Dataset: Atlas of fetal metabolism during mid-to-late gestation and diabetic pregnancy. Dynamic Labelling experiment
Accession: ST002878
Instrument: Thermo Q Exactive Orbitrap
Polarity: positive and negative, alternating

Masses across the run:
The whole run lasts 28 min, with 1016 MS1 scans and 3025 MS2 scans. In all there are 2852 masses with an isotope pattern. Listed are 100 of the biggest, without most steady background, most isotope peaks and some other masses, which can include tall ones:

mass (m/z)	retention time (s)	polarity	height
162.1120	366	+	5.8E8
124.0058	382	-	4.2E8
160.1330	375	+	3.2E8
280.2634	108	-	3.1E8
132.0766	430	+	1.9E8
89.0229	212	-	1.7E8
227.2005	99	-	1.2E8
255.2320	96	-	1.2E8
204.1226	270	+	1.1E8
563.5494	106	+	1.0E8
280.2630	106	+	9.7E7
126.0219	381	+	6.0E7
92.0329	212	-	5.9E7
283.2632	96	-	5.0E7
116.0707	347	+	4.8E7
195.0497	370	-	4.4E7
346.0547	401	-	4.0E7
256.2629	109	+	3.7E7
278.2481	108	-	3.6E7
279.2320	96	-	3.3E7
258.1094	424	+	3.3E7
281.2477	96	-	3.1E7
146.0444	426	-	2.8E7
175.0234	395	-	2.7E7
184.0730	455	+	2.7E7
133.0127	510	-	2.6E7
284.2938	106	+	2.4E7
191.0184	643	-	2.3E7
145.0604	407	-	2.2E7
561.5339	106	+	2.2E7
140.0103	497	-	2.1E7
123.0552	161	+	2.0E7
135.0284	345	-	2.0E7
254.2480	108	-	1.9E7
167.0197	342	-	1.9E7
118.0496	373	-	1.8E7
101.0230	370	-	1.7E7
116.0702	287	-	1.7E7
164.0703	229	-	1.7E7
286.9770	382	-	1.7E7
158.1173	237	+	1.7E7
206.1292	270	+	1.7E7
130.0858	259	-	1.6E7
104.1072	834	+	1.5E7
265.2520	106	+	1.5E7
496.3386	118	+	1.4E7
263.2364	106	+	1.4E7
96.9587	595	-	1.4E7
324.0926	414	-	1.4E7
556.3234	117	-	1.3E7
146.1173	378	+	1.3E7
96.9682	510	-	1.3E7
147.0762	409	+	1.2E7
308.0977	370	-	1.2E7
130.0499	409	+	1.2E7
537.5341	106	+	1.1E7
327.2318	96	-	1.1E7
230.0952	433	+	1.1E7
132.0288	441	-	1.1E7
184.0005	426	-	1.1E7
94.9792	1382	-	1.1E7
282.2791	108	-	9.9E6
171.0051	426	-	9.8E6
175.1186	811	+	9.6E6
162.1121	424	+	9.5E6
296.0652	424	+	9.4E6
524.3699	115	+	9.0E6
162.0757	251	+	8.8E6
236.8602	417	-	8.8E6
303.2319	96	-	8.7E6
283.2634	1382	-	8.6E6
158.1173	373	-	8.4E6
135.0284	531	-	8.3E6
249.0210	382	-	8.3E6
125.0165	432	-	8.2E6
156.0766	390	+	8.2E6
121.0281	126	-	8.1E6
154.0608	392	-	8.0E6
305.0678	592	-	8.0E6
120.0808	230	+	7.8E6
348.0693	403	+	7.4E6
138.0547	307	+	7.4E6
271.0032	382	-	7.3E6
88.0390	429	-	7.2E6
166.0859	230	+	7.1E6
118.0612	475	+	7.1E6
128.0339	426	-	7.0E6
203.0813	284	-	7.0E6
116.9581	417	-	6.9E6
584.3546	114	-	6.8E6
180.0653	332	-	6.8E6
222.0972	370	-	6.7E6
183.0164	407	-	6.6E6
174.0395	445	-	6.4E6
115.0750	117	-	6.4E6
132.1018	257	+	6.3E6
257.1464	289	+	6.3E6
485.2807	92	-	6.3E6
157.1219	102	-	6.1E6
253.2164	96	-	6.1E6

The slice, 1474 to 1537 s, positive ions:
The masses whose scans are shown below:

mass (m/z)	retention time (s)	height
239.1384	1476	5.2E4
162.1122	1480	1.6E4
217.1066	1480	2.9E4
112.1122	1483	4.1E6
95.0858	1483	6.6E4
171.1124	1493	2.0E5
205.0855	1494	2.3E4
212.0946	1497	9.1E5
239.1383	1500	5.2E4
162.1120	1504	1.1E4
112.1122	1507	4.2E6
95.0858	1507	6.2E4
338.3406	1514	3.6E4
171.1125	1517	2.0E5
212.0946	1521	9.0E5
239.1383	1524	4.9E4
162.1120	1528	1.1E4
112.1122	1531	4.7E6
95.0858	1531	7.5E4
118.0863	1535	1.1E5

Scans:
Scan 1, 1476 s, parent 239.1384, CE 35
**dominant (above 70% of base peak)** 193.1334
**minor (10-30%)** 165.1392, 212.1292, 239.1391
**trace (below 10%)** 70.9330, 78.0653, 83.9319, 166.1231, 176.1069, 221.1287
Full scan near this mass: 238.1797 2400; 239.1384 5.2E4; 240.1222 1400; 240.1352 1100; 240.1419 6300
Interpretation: Composition C12H19N2O3+; not identified further. (p = 0.98).
Fragment ions: 239.1391: C12H19N2O3+ (precursor); 221.1287: C12H17N2O2+ (loss of H2O); 212.1292: C11H18NO3+ (loss of HCN); 193.1334: C11H17N2O+ (loss of CH2O2); 176.1069: C11H14NO+ (loss of CH5NO2); 166.1231: C10H16NO+ (loss of C2H3NO2); 165.1392: C10H17N2+ (loss of C2H2O3)
Chance of each structure for C12H18N2O3 [M+H]+: O=C(O)C1C2CNCC(C2)C2CCCC(=O)N21 4%; 2-amino-6-(2-formyl-5-methylpyrrol-1-yl)hexanoic acid, Cc1ccc(C=O)n1CCCCC(N)C(=O)O (in silico) 4%; O=C(O)C1CC2(CN1)CC1(CCCC1)NC2=O 3%; something else 89%

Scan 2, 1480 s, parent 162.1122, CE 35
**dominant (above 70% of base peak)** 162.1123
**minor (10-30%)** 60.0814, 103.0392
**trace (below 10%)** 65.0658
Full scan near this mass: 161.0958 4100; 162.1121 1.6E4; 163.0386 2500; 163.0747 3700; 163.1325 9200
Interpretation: Composition C7H16NO3+; not identified further. (p = 1.00).
Fragment ions: 162.1123: C7H16NO3+ (precursor); 103.0392: C4H7O3+ (loss of C3H9N); 60.0814: C3H10N+

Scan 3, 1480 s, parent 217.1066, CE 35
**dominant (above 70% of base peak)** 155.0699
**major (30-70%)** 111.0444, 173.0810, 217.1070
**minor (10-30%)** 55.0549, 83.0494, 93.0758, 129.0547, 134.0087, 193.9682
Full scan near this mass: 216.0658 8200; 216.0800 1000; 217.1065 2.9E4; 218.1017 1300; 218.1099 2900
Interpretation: C10H17O5+; most likely C10H16O5 as [M+H]+. No structure assigned. (p = 0.80).
Fragment ions: 217.1070: C10H17O5+ (precursor); 173.0810: C8H13O4+ (loss of C2H4O); 155.0699: C8H11O3+ (loss of C2H6O2); 129.0547: C6H9O3+ (loss of C4H8O2); 111.0444: C6H7O2+; 83.0494: C5H7O+; 55.0549: C4H7+

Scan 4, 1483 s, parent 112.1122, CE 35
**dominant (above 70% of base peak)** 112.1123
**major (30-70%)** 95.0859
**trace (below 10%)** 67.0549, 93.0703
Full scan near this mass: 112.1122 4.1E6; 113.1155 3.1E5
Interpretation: Composition C7H14N+; not identified further. (p = 1.00).
Fragment ions: 112.1123: C7H14N+ (precursor); 95.0859: C7H11+ (loss of NH3); 67.0549: C5H7+ (loss of C2H7N)

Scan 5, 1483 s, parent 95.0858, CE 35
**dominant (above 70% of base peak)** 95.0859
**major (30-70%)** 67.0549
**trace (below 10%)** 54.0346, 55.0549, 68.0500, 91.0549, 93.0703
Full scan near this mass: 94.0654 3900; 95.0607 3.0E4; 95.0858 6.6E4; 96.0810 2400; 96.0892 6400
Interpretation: Composition C7H11+; not identified further. May be an in-source fragment. (p = 1.00).
Fragment ions: 95.0859: C7H11+ (precursor); 67.0549: C5H7+ (loss of C2H4); 55.0549: C4H7+ (loss of C3H4)

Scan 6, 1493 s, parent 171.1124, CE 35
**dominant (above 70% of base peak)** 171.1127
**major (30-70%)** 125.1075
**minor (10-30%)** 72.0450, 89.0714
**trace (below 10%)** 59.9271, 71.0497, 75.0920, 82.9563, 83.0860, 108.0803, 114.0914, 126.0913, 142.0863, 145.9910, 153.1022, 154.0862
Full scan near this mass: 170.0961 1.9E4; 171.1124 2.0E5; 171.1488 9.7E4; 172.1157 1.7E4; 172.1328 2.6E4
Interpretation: Composition C8H15N2O2+; not identified further. (p = 0.99).
Fragment ions: 171.1127: C8H15N2O2+ (precursor); 154.0862: C8H12NO2+ (loss of NH3); 153.1022: C8H13N2O+ (loss of H2O); 142.0863: C7H12NO2+ (loss of CH3N); 126.0913: C7H12NO+ (loss of CH3NO); 125.1075: C7H13N2+ (loss of CH2O2); 114.0914: C6H12NO+ (loss of C2H3NO); 89.0714: C3H9N2O+ (loss of C5H6O); 83.0860: C6H11+ (loss of C2H4N2O2); 72.0450: C3H6NO+ (loss of C5H9NO)

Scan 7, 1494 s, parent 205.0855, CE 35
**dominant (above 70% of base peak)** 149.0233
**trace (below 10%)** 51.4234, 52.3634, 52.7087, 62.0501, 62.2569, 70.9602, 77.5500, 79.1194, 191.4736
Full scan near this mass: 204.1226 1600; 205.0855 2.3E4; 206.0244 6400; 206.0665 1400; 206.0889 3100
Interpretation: Composition C12H13O3+; not identified further. (p = 0.98).
Fragment ions: 149.0233: C8H5O3+ (loss of C4H8)
Chance of each structure for C12H14O4 [M+H-H2O]+: Monobutyl phthalate, CCCCOC(=O)c1ccccc1C(=O)O 10%; something else 90%

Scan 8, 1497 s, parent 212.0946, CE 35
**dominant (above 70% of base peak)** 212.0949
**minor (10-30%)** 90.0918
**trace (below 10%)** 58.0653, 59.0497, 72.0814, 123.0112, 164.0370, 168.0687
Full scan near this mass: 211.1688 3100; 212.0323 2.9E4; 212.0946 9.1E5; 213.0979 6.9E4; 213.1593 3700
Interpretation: Composition C7H18NO4S+; not identified further. (p = 1.00).
Fragment ions: 212.0949: C7H18NO4S+ (precursor); 168.0687: C5H14NO3S+ (loss of C2H4O); 164.0370: C5H10NO3S+; 123.0112: C3H7O3S+ (loss of C4H11NO); 90.0918: C4H12NO+; 72.0814: C4H10N+; 59.0497: C3H7O+; 58.0653: C3H8N+

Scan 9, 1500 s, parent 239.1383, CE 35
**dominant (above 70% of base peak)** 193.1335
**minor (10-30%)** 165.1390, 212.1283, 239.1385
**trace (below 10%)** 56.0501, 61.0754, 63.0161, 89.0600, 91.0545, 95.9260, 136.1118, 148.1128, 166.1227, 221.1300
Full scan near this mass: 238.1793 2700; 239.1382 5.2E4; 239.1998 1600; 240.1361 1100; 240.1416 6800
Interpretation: Composition C12H19N2O3+; not identified further. (p = 0.98). Likely class: Carboxylic acids and derivatives.
Fragment ions: 239.1385: C12H19N2O3+ (precursor); 212.1283: C11H18NO3+ (loss of HCN); 193.1335: C11H17N2O+ (loss of CH2O2); 166.1227: C10H16NO+ (loss of C2H3NO2); 165.1390: C10H17N2+ (loss of C2H2O3); 148.1128: C10H14N+ (loss of C2H5NO3); 91.0545: C7H7+; 56.0501: C3H6N+
Chance of each structure for C12H18N2O3 [M+H]+: O=C(O)C1C2CNCC(C2)C2CCCC(=O)N21 4%; 2-amino-6-(2-formyl-5-methylpyrrol-1-yl)hexanoic acid, Cc1ccc(C=O)n1CCCCC(N)C(=O)O (in silico) 4%; O=C(O)C1CC2(CN1)CC1(CCCC1)NC2=O 3%; something else 89%

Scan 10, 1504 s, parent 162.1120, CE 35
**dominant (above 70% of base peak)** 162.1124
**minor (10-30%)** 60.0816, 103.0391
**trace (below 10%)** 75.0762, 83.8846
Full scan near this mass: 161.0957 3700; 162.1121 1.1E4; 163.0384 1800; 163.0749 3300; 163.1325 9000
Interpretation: Composition C7H16NO3+; not identified further. (p = 1.00).
Fragment ions: 162.1124: C7H16NO3+ (precursor); 103.0391: C4H7O3+ (loss of C3H9N); 60.0816: C3H10N+

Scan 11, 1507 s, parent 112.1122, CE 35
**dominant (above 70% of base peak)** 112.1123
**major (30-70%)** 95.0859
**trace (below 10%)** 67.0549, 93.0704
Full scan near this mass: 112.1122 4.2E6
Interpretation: Composition C7H14N+; not identified further. (p = 1.00).
Fragment ions: 112.1123: C7H14N+ (precursor); 95.0859: C7H11+ (loss of NH3); 67.0549: C5H7+ (loss of C2H7N)

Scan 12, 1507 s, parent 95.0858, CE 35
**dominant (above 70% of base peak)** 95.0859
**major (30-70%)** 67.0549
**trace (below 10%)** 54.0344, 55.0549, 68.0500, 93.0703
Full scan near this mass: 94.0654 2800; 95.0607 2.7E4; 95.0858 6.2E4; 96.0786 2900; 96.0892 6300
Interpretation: Composition C7H11+; not identified further. (p = 0.99).
Fragment ions: 95.0859: C7H11+ (precursor); 67.0549: C5H7+ (loss of C2H4); 55.0549: C4H7+ (loss of C3H4)

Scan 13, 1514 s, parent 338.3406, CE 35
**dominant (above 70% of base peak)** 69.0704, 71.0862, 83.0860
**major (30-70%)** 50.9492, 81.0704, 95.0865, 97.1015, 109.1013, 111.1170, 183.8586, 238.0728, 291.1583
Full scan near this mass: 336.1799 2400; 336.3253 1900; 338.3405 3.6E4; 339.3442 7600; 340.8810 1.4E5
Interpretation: Composition C22H44NO+; not identified further. (p = 1.00).
Fragment ions: 111.1170: C8H15+; 109.1013: C8H13+; 97.1015: C7H13+; 95.0865: C7H11+; 83.0860: C6H11+; 81.0704: C6H9+; 71.0862: C5H11+; 69.0704: C5H9+

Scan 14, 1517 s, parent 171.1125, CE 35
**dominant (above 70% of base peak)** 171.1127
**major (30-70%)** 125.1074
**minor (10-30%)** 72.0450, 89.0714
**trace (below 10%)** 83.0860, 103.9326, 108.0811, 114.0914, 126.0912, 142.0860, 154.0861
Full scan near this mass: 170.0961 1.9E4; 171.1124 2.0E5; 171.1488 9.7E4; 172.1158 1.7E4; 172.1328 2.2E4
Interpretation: Composition C8H15N2O2+; not identified further. (p = 0.99).
Fragment ions: 171.1127: C8H15N2O2+ (precursor); 154.0861: C8H12NO2+ (loss of NH3); 142.0860: C7H12NO2+ (loss of CH3N); 126.0912: C7H12NO+ (loss of CH3NO); 125.1074: C7H13N2+ (loss of CH2O2); 114.0914: C6H12NO+ (loss of C2H3NO); 108.0811: C7H10N+ (loss of CH5NO2); 89.0714: C3H9N2O+ (loss of C5H6O); 83.0860: C6H11+ (loss of C2H4N2O2); 72.0450: C3H6NO+ (loss of C5H9NO)

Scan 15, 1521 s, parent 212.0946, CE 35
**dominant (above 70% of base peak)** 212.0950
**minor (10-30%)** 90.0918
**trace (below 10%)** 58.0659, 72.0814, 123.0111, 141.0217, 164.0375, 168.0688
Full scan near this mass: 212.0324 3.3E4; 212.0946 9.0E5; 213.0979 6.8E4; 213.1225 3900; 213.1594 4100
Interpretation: Composition C7H18NO4S+; not identified further. (p = 1.00).
Fragment ions: 212.0950: C7H18NO4S+ (precursor); 168.0688: C5H14NO3S+ (loss of C2H4O); 164.0375: C5H10NO3S+; 141.0217: C3H9O4S+ (loss of C4H9N); 123.0111: C3H7O3S+ (loss of C4H11NO); 90.0918: C4H12NO+; 72.0814: C4H10N+; 58.0659: C3H8N+

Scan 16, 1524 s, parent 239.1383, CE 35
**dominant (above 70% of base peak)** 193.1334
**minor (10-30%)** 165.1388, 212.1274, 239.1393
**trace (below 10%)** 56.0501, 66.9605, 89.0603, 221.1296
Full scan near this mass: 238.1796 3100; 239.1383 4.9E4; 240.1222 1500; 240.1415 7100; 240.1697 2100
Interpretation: Composition C12H19N2O3+; not identified further. (p = 0.98). Likely class: Carboxylic acids and derivatives.
Fragment ions: 239.1393: C12H19N2O3+ (precursor); 221.1296: C12H17N2O2+ (loss of H2O); 212.1274: C11H18NO3+ (loss of HCN); 193.1334: C11H17N2O+ (loss of CH2O2); 165.1388: C10H17N2+ (loss of C2H2O3); 56.0501: C3H6N+
Chance of each structure for C12H18N2O3 [M+H]+: O=C(O)C1C2CNCC(C2)C2CCCC(=O)N21 4%; 2-amino-6-(2-formyl-5-methylpyrrol-1-yl)hexanoic acid, Cc1ccc(C=O)n1CCCCC(N)C(=O)O (in silico) 4%; O=C(O)C1CC2(CN1)CC1(CCCC1)NC2=O 3%; something else 89%

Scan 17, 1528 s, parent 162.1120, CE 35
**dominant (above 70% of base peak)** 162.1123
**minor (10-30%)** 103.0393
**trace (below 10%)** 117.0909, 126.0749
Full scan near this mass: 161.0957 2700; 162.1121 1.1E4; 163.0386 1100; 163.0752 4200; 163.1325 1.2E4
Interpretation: Composition C7H16NO3+; not identified further. (p = 1.00).
Fragment ions: 162.1123: C7H16NO3+ (precursor); 117.0909: C6H13O2+ (loss of CH3NO); 103.0393: C4H7O3+ (loss of C3H9N)

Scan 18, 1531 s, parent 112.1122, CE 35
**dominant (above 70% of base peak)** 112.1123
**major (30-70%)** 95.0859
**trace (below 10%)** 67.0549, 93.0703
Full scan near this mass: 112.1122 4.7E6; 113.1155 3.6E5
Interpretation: Composition C7H14N+; not identified further. (p = 1.00).
Fragment ions: 112.1123: C7H14N+ (precursor); 95.0859: C7H11+ (loss of NH3); 67.0549: C5H7+ (loss of C2H7N)

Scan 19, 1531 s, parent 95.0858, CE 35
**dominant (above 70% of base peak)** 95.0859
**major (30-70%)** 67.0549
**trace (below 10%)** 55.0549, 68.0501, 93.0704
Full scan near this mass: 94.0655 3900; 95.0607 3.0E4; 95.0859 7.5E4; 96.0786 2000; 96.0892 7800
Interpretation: Composition C7H11+; not identified further. (p = 0.99).
Fragment ions: 95.0859: C7H11+ (precursor); 67.0549: C5H7+ (loss of C2H4); 55.0549: C4H7+ (loss of C3H4)

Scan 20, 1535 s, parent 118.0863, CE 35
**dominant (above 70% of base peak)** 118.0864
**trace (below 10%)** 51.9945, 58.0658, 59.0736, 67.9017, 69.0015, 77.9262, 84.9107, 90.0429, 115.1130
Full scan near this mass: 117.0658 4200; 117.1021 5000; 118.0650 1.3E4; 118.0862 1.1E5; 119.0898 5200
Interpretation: Composition C5H12NO2+; not identified further. (p = 0.98).
Fragment ions: 118.0864: C5H12NO2+ (precursor); 58.0658: C3H8N+ (loss of C2H4O2)

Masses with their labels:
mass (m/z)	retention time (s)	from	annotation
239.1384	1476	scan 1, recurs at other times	C12H19N2O3+ (perhaps background, or a peak's tail)
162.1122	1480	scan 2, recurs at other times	C7H16NO3+ (perhaps background, or a peak's tail)
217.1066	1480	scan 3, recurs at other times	probably C10H16O5 [M+H]+ (perhaps background, or a peak's tail)
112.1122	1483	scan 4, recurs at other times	C7H14N+ (perhaps background, or a peak's tail)
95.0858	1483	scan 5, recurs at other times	C7H11+ (perhaps background, or a peak's tail)
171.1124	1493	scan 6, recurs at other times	C8H15N2O2+ (perhaps background, or a peak's tail)
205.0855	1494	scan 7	C12H13O3+
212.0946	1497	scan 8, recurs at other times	C7H18NO4S+ (perhaps background, or a peak's tail)
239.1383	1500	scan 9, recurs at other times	C12H19N2O3+ (perhaps background, or a peak's tail)
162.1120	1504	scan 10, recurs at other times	C7H16NO3+ (perhaps background, or a peak's tail)
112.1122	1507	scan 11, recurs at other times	C7H14N+ (perhaps background, or a peak's tail)
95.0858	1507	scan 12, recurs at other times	C7H11+ (perhaps background, or a peak's tail)
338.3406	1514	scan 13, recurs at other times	C22H44NO+ (perhaps background, or a peak's tail)
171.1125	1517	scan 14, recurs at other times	C8H15N2O2+ (perhaps background, or a peak's tail)
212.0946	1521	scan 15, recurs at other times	C7H18NO4S+ (perhaps background, or a peak's tail)
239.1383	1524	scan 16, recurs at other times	C12H19N2O3+ (perhaps background, or a peak's tail)
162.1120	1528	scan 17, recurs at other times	C7H16NO3+ (perhaps background, or a peak's tail)
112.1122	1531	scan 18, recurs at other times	C7H14N+ (perhaps background, or a peak's tail)
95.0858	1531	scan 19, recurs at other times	C7H11+ (perhaps background, or a peak's tail)
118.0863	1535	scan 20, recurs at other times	C5H12NO2+ (perhaps background, or a peak's tail)